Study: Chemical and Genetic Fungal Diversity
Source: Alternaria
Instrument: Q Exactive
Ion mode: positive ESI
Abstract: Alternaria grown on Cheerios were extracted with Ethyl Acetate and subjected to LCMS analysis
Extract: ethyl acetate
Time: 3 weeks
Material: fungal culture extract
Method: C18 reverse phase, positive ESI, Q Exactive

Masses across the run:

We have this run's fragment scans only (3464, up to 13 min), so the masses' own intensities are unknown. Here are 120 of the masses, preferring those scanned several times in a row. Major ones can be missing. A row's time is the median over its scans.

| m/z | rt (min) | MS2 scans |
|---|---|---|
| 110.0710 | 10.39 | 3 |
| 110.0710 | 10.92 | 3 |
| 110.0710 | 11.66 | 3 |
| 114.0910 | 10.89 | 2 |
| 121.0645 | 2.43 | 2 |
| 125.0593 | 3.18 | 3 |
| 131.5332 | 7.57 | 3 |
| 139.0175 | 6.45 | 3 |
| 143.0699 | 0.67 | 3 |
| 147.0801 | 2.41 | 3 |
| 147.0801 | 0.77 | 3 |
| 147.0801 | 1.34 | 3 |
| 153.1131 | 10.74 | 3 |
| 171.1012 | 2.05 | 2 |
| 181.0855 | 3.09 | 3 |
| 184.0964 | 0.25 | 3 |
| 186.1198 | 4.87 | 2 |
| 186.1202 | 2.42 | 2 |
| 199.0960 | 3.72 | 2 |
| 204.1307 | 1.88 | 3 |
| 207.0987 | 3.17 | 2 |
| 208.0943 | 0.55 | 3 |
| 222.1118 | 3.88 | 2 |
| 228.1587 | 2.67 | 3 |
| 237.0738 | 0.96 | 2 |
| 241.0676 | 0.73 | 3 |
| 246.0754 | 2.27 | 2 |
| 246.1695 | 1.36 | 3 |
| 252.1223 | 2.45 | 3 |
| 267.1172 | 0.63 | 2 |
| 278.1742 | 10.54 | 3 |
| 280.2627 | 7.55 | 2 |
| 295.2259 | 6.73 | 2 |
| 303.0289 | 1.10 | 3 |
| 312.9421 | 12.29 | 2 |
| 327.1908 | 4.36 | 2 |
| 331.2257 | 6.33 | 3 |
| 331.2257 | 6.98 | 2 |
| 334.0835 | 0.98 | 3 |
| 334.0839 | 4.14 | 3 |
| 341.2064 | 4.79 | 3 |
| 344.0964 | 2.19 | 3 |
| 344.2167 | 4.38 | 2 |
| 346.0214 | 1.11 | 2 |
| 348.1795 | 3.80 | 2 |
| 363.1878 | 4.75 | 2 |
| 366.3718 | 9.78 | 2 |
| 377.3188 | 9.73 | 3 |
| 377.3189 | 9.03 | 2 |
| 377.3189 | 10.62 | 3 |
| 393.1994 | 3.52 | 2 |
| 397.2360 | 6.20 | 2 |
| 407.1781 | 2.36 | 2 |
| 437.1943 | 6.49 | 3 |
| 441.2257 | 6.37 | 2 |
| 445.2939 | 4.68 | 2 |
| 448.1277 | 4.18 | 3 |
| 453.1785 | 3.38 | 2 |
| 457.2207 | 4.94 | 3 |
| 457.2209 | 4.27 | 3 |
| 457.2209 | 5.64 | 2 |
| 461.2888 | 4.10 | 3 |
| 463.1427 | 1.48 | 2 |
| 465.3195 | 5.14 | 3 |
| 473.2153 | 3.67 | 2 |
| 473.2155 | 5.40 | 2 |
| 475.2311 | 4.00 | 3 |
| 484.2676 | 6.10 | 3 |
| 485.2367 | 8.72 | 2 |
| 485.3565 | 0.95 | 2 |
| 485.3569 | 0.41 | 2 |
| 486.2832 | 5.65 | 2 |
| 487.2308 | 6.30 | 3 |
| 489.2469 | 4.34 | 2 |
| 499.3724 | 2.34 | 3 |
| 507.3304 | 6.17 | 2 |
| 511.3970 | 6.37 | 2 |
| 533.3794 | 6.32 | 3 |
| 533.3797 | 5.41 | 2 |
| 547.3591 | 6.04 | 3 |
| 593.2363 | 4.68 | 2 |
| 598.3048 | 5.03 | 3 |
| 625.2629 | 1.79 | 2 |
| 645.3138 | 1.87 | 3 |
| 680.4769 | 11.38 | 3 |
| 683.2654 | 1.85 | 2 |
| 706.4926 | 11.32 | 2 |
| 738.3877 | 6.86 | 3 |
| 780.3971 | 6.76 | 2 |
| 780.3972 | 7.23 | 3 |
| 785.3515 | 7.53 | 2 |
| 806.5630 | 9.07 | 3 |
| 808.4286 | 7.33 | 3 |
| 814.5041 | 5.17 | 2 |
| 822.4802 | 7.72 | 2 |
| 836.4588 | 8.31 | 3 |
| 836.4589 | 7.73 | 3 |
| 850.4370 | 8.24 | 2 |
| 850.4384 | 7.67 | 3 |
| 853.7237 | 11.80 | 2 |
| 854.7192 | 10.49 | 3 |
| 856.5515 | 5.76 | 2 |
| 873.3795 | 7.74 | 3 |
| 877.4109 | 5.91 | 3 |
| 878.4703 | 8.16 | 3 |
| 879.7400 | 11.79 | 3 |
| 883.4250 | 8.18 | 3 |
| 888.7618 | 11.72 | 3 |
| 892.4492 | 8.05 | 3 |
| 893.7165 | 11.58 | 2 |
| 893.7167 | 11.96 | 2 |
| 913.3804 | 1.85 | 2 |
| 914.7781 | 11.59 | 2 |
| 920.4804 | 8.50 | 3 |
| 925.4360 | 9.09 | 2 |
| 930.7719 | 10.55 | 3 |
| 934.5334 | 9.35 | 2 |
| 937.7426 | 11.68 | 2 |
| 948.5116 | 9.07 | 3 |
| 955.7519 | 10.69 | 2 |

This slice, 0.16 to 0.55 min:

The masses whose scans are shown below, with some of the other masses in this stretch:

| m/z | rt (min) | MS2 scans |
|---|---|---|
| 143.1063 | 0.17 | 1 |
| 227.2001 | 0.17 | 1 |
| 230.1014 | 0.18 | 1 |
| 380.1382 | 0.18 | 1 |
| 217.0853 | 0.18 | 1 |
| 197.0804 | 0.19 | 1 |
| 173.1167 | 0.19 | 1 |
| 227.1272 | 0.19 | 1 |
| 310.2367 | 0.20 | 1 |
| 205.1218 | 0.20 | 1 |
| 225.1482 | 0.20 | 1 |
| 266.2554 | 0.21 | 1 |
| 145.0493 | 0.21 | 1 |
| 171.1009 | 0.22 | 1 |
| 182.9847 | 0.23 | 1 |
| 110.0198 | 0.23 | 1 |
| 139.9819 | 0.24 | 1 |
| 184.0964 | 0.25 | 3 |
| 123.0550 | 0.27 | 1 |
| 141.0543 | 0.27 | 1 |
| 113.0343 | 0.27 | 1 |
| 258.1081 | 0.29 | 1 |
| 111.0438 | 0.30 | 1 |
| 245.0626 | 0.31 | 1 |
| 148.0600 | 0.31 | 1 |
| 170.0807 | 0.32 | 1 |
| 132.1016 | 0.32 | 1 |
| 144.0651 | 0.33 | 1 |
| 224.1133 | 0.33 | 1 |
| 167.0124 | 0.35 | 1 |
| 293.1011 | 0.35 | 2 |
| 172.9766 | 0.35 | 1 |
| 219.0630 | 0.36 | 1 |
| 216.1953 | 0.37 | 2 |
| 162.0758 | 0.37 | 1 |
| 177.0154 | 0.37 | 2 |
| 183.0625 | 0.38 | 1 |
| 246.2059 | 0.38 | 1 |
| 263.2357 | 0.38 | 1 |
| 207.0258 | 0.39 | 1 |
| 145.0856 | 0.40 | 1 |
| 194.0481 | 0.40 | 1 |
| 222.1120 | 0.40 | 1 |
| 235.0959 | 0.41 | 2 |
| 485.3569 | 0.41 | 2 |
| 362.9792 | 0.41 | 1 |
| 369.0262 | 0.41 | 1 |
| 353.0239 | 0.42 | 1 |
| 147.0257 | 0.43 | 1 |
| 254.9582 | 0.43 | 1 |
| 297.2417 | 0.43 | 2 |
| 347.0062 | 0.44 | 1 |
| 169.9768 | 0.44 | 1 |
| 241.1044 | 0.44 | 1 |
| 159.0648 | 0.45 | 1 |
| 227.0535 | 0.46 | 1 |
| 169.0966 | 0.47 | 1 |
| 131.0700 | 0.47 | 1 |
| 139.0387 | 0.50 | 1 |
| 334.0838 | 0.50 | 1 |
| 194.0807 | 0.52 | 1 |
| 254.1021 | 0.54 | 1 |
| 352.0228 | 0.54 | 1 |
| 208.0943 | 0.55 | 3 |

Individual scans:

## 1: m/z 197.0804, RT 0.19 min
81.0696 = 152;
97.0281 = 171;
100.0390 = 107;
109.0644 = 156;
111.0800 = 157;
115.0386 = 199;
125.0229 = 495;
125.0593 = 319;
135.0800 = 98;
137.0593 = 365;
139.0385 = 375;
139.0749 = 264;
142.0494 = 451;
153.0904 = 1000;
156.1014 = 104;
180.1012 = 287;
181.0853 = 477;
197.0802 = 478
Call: The ion is C10H13O4+.
Peak formulas, by exact mass: 197.0802: C10H13O4+ (precursor); 153.0904: C9H13O2+ loss of CO2; 139.0749: C8H11O2+ loss of C2H2O2; 139.0385: C7H7O3+ loss of C3H6O; 137.0593: C8H9O2+ loss of C2H4O2; 135.0800: C9H11O+ loss of CH2O3; 125.0593: C7H9O2+ loss of C3H4O2; 125.0229: C6H5O3+ loss of C4H8O; 115.0386: C5H7O3+ loss of C5H6O; 111.0800: C7H11O+ loss of C3H2O3; 109.0644: C7H9O+ loss of C3H4O3; 97.0281: C5H5O2+; 81.0696: C6H9+

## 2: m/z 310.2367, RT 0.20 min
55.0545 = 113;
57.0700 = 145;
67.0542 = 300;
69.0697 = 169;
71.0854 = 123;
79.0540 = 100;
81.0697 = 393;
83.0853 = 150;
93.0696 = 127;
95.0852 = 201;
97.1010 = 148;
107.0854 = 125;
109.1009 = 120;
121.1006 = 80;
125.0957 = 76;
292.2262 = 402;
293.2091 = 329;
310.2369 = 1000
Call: The ion is C18H32NO3+.
Peak formulas, by exact mass: 310.2369: C18H32NO3+ (precursor); 292.2262: C18H30NO2+ loss of H2O; 125.0957: C8H13O+; 121.1006: C9H13+; 109.1009: C8H13+; 107.0854: C8H11+; 97.1010: C7H13+; 95.0852: C7H11+; 93.0696: C7H9+; 83.0853: C6H11+; 81.0697: C6H9+; 79.0540: C6H7+; 71.0854: C5H11+; 69.0697: C5H9+; 67.0542: C5H7+; 57.0700: C4H9+; 55.0545: C4H7+

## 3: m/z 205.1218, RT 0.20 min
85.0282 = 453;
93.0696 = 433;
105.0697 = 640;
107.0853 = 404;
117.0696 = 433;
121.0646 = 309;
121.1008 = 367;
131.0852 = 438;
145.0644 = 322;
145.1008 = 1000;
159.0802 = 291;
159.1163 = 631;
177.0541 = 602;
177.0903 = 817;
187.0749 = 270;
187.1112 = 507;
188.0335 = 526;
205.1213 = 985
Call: The ion is C13H17O2+.
Peak formulas, by exact mass: 205.1213: C13H17O2+ (precursor); 187.1112: C13H15O+ loss of H2O; 177.0903: C11H13O2+ loss of C2H4; 159.1163: C12H15+ loss of CH2O2; 159.0802: C11H11O+ loss of C2H6O; 145.1008: C11H13+ loss of C2H4O2; 145.0644: C10H9O+ loss of C3H8O; 131.0852: C10H11+ loss of C3H6O2; 121.1008: C9H13+ loss of C4H4O2; 121.0646: C8H9O+ loss of C5H8O; 117.0696: C9H9+ loss of C4H8O2; 107.0853: C8H11+ loss of C5H6O2; 105.0697: C8H9+; 93.0696: C7H9+; 85.0282: C4H5O2+

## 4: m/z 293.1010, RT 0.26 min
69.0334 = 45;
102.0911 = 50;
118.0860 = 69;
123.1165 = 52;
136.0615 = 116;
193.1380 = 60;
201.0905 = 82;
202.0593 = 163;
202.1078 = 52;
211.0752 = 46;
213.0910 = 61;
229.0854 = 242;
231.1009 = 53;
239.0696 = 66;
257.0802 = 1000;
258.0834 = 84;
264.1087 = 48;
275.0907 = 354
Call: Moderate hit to Altenuene, COc1cc(O)c2c(c1)C1=CC(O)C(O)CC1(C)OC2=O; C15H16O6 as [M+H]+. The formula is firmer than the structure. Belongs to Organoheterocyclic compounds > Benzopyrans.
Peak formulas, by exact mass: 275.0907: C15H15O5+ loss of H2O; 257.0802: C15H13O4+ loss of 2 H2O; 239.0696: C15H11O3+ loss of 3 H2O; 231.1009: C14H15O3+ loss of CH2O3; 229.0854: C14H13O3+ loss of CH2O2 + H2O; 213.0910: C14H13O2+ loss of CH4O4; 211.0752: C14H11O2+; 201.0905: C13H13O2+ loss of C2H4O4; 69.0334: C4H5O+

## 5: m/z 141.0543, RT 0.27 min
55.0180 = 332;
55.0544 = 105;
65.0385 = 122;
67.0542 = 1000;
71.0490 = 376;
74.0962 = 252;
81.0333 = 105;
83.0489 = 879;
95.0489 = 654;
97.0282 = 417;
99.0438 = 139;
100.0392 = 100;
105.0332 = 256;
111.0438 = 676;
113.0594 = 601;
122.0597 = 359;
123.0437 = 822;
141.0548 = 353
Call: The ion is C7H9O3+.
Peak formulas, by exact mass: 141.0548: C7H9O3+ (precursor); 123.0437: C7H7O2+ loss of H2O; 113.0594: C6H9O2+ loss of CO; 111.0438: C6H7O2+ loss of CH2O; 105.0332: C7H5O+ loss of 2 H2O; 99.0438: C5H7O2+ loss of C2H2O; 97.0282: C5H5O2+ loss of C2H4O; 95.0489: C6H7O+ loss of CH2O2; 83.0489: C5H7O+ loss of C2H2O2; 81.0333: C5H5O+ loss of C2H4O2; 71.0490: C4H7O+ loss of C3H2O2; 67.0542: C5H7+ loss of C2H2O3; 65.0385: C5H5+ loss of C2H4O3; 55.0544: C4H7+ loss of C3H2O3; 55.0180: C3H3O+ loss of C4H6O2

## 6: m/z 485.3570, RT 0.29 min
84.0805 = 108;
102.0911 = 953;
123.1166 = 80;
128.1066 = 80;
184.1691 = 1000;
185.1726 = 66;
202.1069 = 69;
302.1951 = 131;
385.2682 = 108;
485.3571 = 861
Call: Ion C26H49N2O6+, likely [M+H]+ of C26H48N2O6; structure open. Likely class: Piperidines.
Chance of each structure for C26H48N2O6 [M+H]+: CC1(C)CC(OC(=O)CCC(=O)OC2CC(C)(C)N(CCO)C(C)(C)C2)CC(C)(C)N1CCO (49%); CCON1C(C)(C)CC(OC(=O)CCC(=O)OC2CC(C)(C)N(OCC)C(C)(C)C2)CC1(C)C (5%); not listed (46%)
Peak formulas, by exact mass: 485.3571: C26H49N2O6+ (precursor); 385.2682: C20H37N2O5+; 302.1951: C15H28NO5+; 202.1069: C9H16NO4+; 184.1691: C11H22NO+; 128.1066: C7H14NO+; 123.1166: C9H15+; 102.0911: C5H12NO+; 84.0805: C5H10N+

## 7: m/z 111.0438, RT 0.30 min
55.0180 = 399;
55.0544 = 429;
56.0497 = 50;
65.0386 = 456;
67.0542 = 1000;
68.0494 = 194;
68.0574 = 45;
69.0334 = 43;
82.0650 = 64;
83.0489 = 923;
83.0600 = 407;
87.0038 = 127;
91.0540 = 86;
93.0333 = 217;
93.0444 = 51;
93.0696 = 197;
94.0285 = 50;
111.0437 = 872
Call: The ion is C6H7O2+.
Peak formulas, by exact mass: 111.0437: C6H7O2+ (precursor); 93.0333: C6H5O+ loss of H2O; 83.0489: C5H7O+ loss of CO; 69.0334: C4H5O+ loss of C2H2O; 67.0542: C5H7+ loss of CO2; 65.0386: C5H5+ loss of CH2O2; 55.0544: C4H7+ loss of C2O2; 55.0180: C3H3O+ loss of C3H4O

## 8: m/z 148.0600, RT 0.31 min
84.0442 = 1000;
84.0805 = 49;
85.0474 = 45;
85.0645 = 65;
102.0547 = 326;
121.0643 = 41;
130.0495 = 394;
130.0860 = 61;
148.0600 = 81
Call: [M+H]+ of C5H9NO4: glutamic acid, NC(CCC(=O)O)C(=O)O. Likely class: Carboxylic acids and derivatives.
Chance of each structure for C5H9NO4 [M+H]+: glutamic acid, NC(CCC(=O)O)C(=O)O (91%); not listed (9%)
Peak formulas, by exact mass: 148.0600: C5H10NO4+ (precursor); 130.0495: C5H8NO3+ loss of H2O; 102.0547: C4H8NO2+ loss of CH2O2; 84.0442: C4H6NO+ loss of CH2O2 + H2O

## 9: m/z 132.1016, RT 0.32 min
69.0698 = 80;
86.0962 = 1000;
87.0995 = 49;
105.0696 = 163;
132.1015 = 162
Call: Ion C6H14NO2+, likely [M+H]+ of C6H13NO2; structure open. Likely class: Carboxylic acids and derivatives.
Chance of each structure for C6H13NO2 [M+H]+: Leucine, CC(C)CC(N)C(=O)O (15%); Isoleucine, CCC(C)C(N)C(=O)O (4%); Norleucine, CCCCC(N)C(=O)O (4%); not listed (77%)
Peak formulas, by exact mass: 132.1015: C6H14NO2+ (precursor); 86.0962: C5H12N+ loss of CH2O2; 69.0698: C5H9+ loss of CH5NO2

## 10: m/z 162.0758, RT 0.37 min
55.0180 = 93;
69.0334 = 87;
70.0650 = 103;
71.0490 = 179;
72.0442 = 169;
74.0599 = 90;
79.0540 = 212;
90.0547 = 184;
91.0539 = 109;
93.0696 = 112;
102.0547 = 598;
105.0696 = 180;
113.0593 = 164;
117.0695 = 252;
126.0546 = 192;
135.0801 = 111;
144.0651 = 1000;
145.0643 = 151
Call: Ion C6H12NO4+, likely [M+H]+ of C6H11NO4; structure open.
Peak formulas, by exact mass: 144.0651: C6H10NO3+ loss of H2O; 126.0546: C6H8NO2+ loss of 2 H2O; 102.0547: C4H8NO2+ loss of C2H4O2; 90.0547: C3H8NO2+ loss of C3H4O2; 74.0599: C3H8NO+ loss of C3H4O3; 72.0442: C3H6NO+ loss of C3H6O3; 71.0490: C4H7O+ loss of C2H5NO3; 70.0650: C4H8N+ loss of C2H4O4; 69.0334: C4H5O+ loss of C2H7NO3; 55.0180: C3H3O+

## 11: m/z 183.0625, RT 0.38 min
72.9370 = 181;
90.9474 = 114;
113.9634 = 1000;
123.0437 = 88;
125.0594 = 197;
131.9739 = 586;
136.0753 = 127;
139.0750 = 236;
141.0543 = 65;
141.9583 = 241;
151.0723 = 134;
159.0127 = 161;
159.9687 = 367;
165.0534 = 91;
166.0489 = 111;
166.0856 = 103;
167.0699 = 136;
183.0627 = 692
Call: Ion C7H12NaO4+, likely [M+Na]+ of C7H12O4; structure open. Some main peaks are unassigned, so the spectrum may be mixed.

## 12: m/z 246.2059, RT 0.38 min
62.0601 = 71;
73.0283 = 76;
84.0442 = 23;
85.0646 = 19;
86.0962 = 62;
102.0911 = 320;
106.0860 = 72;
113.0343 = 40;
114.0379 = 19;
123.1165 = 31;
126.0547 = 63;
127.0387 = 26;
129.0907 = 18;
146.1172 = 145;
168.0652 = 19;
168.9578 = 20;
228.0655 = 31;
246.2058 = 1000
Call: Ion formula probably C13H28NO3+.
Chance of each structure for C13H27NO3 [M+H]+: CC1(C)CC(O)CC(C)(C)N1CCOCCO (in silico) (7%); CC(C)(O)CON1C(C)(C)CC(O)CC1(C)C (4%); not listed (89%)
Peak formulas, by exact mass: 246.2058: C13H28NO3+ (precursor); 146.1172: C7H16NO2+; 129.0907: C7H13O2+; 123.1165: C9H15+; 106.0860: C4H12NO2+; 102.0911: C5H12NO+; 86.0962: C5H12N+; 85.0646: C5H9O+; 84.0442: C4H6NO+; 73.0283: C3H5O2+; 62.0601: C2H8NO+

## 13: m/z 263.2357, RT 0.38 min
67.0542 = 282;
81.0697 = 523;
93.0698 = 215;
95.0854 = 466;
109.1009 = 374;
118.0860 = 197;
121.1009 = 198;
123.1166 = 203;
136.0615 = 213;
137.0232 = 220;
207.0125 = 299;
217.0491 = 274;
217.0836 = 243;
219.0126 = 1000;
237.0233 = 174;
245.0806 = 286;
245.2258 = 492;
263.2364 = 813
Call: The ion is C18H31O+.
Peak formulas, by exact mass: 263.2364: C18H31O+ (precursor); 245.2258: C18H29+ loss of H2O; 123.1166: C9H15+; 121.1009: C9H13+; 109.1009: C8H13+; 95.0854: C7H11+; 93.0698: C7H9+; 81.0697: C6H9+; 67.0542: C5H7+

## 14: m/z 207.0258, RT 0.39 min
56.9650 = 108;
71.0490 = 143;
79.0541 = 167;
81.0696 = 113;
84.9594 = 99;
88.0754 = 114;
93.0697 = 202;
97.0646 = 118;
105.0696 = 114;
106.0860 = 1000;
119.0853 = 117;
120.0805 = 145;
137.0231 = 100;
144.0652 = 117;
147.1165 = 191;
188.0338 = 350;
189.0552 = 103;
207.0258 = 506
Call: Small ions: 79.0541 C6H7+, 71.0490 C4H7O+. No confident formula. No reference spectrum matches.

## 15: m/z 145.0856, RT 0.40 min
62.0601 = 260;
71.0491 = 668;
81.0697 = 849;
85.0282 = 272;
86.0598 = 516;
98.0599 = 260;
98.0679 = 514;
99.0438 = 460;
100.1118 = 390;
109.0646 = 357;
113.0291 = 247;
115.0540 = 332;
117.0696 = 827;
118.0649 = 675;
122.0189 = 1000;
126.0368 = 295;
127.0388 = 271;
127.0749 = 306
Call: Ion C7H13O3+, likely [M+H]+ of C7H12O3; structure open.

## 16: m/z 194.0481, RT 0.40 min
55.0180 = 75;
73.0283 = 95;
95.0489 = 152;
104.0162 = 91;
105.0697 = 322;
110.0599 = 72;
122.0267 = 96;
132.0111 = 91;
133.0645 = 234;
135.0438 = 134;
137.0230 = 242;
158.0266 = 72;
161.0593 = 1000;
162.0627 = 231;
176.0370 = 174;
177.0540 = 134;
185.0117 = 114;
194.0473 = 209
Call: Precursor loses H2O to 176.0370. Small ions: 105.0697 C8H9+, 73.0283 C3H5O2+, 55.0180 C3H3O+. No confident formula. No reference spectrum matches.

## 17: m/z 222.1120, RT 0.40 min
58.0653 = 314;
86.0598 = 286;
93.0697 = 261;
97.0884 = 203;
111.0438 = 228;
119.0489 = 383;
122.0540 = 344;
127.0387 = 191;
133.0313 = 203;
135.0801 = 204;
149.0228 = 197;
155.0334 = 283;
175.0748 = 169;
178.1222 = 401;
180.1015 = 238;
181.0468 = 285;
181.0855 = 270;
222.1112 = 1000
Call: The ion is C12H16NO3+.
Peak formulas, by exact mass: 222.1112: C12H16NO3+ (precursor); 181.0855: C10H13O3+ loss of C2H3N; 180.1015: C10H14NO2+ loss of C2H2O; 178.1222: C11H16NO+ loss of CO2; 175.0748: C11H11O2+ loss of CH5NO; 149.0228: C8H5O3+ loss of C4H11N; 135.0801: C9H11O+ loss of C3H5NO2; 127.0387: C6H7O3+ loss of C6H9N; 119.0489: C8H7O+; 111.0438: C6H7O2+; 93.0697: C7H9+; 86.0598: C4H8NO+; 58.0653: C3H8N+

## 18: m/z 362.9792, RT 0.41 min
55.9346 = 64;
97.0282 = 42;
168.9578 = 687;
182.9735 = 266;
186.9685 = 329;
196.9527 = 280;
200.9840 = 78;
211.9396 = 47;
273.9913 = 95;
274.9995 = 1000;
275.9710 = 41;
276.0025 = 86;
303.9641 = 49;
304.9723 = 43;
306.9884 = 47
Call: Likely inorganic or metal-containing ion.

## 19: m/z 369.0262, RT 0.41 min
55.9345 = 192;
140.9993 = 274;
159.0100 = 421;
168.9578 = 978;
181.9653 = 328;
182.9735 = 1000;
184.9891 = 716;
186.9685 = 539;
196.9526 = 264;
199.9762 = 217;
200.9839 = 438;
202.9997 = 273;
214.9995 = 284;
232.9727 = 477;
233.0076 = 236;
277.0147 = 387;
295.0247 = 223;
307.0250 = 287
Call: Probably not a sample metabolite as such: iron adduct ion, FeC15H16NO5Na+.

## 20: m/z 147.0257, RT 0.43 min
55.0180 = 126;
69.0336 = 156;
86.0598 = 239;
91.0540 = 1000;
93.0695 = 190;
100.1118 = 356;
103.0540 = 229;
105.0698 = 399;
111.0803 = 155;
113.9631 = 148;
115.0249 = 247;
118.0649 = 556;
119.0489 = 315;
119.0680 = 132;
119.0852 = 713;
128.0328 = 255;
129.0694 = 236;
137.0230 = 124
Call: No confident formula. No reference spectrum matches.

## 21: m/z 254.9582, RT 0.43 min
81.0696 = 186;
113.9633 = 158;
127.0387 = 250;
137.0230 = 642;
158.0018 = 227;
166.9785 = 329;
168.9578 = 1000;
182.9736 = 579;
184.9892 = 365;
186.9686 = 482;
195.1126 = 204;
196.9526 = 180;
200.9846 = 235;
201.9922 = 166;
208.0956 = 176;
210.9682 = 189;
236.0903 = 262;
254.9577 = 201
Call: Probably not a sample metabolite as such: iron adduct ion, FeC8H7O6+.

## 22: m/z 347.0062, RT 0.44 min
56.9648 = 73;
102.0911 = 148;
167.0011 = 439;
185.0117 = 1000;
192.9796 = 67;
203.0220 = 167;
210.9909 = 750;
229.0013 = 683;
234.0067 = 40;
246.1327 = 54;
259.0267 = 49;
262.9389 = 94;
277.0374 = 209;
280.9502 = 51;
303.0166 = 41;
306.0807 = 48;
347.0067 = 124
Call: Small ions: 102.0911 C5H12NO+. Tentative formulas, best first: C10H13ClN2NaO6S+, score 0.20. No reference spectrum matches.

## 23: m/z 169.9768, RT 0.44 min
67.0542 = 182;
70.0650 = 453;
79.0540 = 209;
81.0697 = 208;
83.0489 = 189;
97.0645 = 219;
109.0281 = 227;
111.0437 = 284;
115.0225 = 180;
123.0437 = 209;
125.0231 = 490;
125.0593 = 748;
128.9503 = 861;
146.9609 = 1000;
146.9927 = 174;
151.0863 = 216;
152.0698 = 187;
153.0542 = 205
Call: Probably not a sample metabolite as such: iron adduct ion, FeC4H6N2O2+. This scan alone may not settle the call.

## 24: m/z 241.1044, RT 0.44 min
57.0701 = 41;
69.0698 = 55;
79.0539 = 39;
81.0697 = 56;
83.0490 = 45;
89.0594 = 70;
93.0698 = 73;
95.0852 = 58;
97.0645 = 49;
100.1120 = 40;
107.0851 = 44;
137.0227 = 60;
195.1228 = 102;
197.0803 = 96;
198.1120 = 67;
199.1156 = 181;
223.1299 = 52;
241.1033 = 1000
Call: Small ions: 97.0645 C6H9O+, 95.0852 C7H11+, 89.0594 C4H9O2+, 83.0490 C5H7O+, 81.0697 C6H9+, 79.0539 C6H7+, 69.0698 C5H9+, 57.0701 C4H9+. Commonly read as 89.0594 (polyethylene glycol unit), though other structures fit. No confident formula. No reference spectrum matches.

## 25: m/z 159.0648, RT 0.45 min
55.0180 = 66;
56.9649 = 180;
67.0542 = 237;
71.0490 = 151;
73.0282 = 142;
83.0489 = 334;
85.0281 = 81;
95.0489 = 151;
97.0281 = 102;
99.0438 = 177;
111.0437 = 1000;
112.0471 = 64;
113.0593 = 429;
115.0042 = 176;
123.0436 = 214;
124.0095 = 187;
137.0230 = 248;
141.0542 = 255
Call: The ion is C7H11O4+.
Peak formulas, by exact mass: 141.0542: C7H9O3+ loss of H2O; 123.0436: C7H7O2+ loss of 2 H2O; 113.0593: C6H9O2+ loss of CH2O2; 111.0437: C6H7O2+ loss of CH4O2; 99.0438: C5H7O2+ loss of C2H4O2; 97.0281: C5H5O2+ loss of C2H6O2; 95.0489: C6H7O+ loss of CH2O2 + H2O; 85.0281: C4H5O2+ loss of C3H6O2; 83.0489: C5H7O+ loss of C2H4O3; 73.0282: C3H5O2+ loss of C4H6O2; 71.0490: C4H7O+ loss of C3H4O3; 67.0542: C5H7+ loss of C2H4O4; 55.0180: C3H3O+

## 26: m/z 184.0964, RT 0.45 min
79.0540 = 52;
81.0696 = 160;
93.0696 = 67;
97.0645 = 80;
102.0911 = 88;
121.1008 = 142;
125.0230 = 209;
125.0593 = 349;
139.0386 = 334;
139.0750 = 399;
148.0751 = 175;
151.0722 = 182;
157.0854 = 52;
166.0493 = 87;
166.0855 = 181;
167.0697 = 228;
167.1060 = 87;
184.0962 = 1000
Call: Ion C9H14NO3+, likely [M+H]+ of C9H13NO3; structure open.
Chance of each structure for C9H13NO3 [M+H]+: 3-Aipta, CC(=O)C1=C(O)C(C(C)C)NC1=O (19%); not listed (81%)
Peak formulas, by exact mass: 184.0962: C9H14NO3+ (precursor); 167.0697: C9H11O3+ loss of NH3; 166.0855: C9H12NO2+ loss of H2O; 157.0854: C8H13O3+ loss of HCN; 148.0751: C9H10NO+ loss of 2 H2O; 139.0750: C8H11O2+ loss of CH3NO; 139.0386: C7H7O3+ loss of C2H7N; 125.0593: C7H9O2+ loss of C2H5NO; 125.0230: C6H5O3+ loss of C3H9N; 102.0911: C5H12NO+ loss of C4H2O2; 97.0645: C6H9O+ loss of C3H5NO2; 93.0696: C7H9+ loss of C2H5NO3; 81.0696: C6H9+; 79.0540: C6H7+

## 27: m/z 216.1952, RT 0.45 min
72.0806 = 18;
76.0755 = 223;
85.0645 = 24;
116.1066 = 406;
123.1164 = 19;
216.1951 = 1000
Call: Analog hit: 4-Hydroxy-1-(2-hydroxyethyl)-2,2,6,6-tetramethylpiperidine | CC1(C)CC(O)CC(C)(C)N1CCO | [M+H]+ | delta +14.0157 | +CH2. Ion C12H26NO2+, neutral C12H25NO2. The link is tentative.
Peak formulas, by exact mass: 216.1951: C12H26NO2+ (precursor); 123.1164: C9H15+; 116.1066: C6H14NO+; 85.0645: C5H9O+; 76.0755: C3H10NO+; 72.0806: C4H10N+

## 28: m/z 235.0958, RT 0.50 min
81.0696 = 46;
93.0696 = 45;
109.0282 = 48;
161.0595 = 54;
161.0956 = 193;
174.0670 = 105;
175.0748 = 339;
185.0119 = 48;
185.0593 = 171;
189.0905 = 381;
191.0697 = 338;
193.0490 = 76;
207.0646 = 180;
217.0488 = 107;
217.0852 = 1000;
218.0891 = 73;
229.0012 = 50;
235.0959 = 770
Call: Ion C13H15O4+, likely [M+H]+ of C13H14O4; structure open.
Peak formulas, by exact mass: 235.0959: C13H15O4+ (precursor); 217.0852: C13H13O3+ loss of H2O; 207.0646: C11H11O4+ loss of C2H4; 193.0490: C10H9O4+ loss of C3H6; 191.0697: C11H11O3+ loss of C2H4O; 189.0905: C12H13O2+ loss of CH2O2; 185.0593: C12H9O2+; 175.0748: C11H11O2+ loss of C2H4O2; 174.0670: C11H10O2+•; 161.0956: C11H13O+ loss of C2H2O3; 161.0595: C10H9O2+ loss of C3H6O2; 109.0282: C6H5O2+; 93.0696: C7H9+; 81.0696: C6H9+

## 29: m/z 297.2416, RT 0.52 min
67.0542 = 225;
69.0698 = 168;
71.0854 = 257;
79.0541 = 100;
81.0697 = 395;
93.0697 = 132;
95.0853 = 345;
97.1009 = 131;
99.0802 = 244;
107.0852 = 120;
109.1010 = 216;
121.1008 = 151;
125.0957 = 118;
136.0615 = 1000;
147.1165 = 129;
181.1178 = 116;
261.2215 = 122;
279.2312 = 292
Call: The ion is C18H33O3+.
Peak formulas, by exact mass: 279.2312: C18H31O2+ loss of H2O; 261.2215: C18H29O+ loss of 2 H2O; 147.1165: C11H15+; 125.0957: C8H13O+; 121.1008: C9H13+; 109.1010: C8H13+; 107.0852: C8H11+; 99.0802: C6H11O+; 97.1009: C7H13+; 95.0853: C7H11+; 93.0697: C7H9+; 81.0697: C6H9+; 79.0541: C6H7+; 71.0854: C5H11+; 69.0698: C5H9+; 67.0542: C5H7+

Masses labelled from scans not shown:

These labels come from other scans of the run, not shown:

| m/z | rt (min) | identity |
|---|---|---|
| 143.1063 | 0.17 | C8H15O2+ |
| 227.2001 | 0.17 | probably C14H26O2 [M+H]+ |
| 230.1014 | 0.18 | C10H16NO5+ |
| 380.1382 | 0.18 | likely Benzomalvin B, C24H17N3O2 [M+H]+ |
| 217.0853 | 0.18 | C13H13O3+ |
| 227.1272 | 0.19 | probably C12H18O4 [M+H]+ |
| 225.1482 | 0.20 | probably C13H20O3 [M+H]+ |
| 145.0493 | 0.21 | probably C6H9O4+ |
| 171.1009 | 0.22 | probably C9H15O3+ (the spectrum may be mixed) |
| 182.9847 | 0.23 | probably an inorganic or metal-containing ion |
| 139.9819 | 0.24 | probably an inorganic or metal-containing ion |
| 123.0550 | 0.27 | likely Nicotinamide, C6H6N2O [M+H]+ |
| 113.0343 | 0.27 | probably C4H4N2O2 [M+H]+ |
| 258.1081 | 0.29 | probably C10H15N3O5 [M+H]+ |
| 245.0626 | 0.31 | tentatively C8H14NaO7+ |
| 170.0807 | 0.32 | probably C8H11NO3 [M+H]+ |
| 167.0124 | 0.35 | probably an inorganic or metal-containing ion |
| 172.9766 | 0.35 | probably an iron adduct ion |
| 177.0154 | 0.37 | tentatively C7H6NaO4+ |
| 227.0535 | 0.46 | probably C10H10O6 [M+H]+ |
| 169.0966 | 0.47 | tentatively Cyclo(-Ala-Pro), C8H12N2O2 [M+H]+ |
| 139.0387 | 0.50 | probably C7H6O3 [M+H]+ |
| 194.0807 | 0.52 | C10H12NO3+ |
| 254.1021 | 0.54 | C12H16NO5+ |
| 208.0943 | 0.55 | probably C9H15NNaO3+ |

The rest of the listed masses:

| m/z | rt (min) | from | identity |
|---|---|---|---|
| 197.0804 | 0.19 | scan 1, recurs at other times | C10H13O4+ (perhaps background, or a peak's tail) |
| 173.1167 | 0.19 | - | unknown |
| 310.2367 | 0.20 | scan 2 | C18H32NO3+ |
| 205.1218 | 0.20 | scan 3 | C13H17O2+ |
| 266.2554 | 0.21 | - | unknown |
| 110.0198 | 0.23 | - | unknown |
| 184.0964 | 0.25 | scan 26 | probably C9H13NO3 [M+H]+ |
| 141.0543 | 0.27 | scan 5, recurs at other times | C7H9O3+ (perhaps background, or a peak's tail) |
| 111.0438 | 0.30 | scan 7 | C6H7O2+ |
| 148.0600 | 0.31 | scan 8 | glutamic acid, C5H9NO4 [M+H]+ |
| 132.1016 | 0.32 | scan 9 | probably C6H13NO2 [M+H]+ |
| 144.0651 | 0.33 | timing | probably [M+H-H2O]+ of the molecule that gives 162.0758 (C6H11NO4) |
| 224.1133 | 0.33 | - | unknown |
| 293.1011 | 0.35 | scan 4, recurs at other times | tentatively Altenuene or an isomer, C15H16O6 [M+H]+ (perhaps background, or a peak's tail) |
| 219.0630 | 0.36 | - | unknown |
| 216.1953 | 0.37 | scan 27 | probably C12H25NO2 [M+H]+ |
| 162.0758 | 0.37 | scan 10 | probably C6H11NO4 [M+H]+ |
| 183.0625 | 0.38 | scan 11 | probably C7H12O4 [M+Na]+ (the spectrum may be mixed) |
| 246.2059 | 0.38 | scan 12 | tentatively C13H28NO3+ |
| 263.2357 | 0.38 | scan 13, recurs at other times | C18H31O+ (perhaps background, or a peak's tail) |
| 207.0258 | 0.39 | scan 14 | unknown |
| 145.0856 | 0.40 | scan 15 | probably C7H12O3 [M+H]+ |
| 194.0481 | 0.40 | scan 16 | unknown |
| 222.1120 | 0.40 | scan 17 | C12H16NO3+ |
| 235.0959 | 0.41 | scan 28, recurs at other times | probably C13H14O4 [M+H]+ (perhaps background, or a peak's tail) |
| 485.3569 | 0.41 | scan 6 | probably C26H48N2O6 [M+H]+ |
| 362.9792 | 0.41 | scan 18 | probably an inorganic or metal-containing ion |
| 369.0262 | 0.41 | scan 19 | probably an iron adduct ion |
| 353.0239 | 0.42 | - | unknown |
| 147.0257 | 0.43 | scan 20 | unknown |
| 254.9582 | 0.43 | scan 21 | probably an iron adduct ion |
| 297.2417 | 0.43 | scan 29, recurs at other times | C18H33O3+ (perhaps background, or a peak's tail) |
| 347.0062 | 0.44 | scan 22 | unknown |
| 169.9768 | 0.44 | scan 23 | probably an iron adduct ion |
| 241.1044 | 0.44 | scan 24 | unknown |
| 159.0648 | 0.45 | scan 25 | C7H11O4+ |
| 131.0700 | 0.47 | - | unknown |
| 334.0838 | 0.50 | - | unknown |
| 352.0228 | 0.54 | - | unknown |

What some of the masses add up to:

- At 0.37 min, 2 masses probably come from one molecule, C6H11NO4: 162.0758 [M+H]+ and 144.0651 [M+H-H2O]+.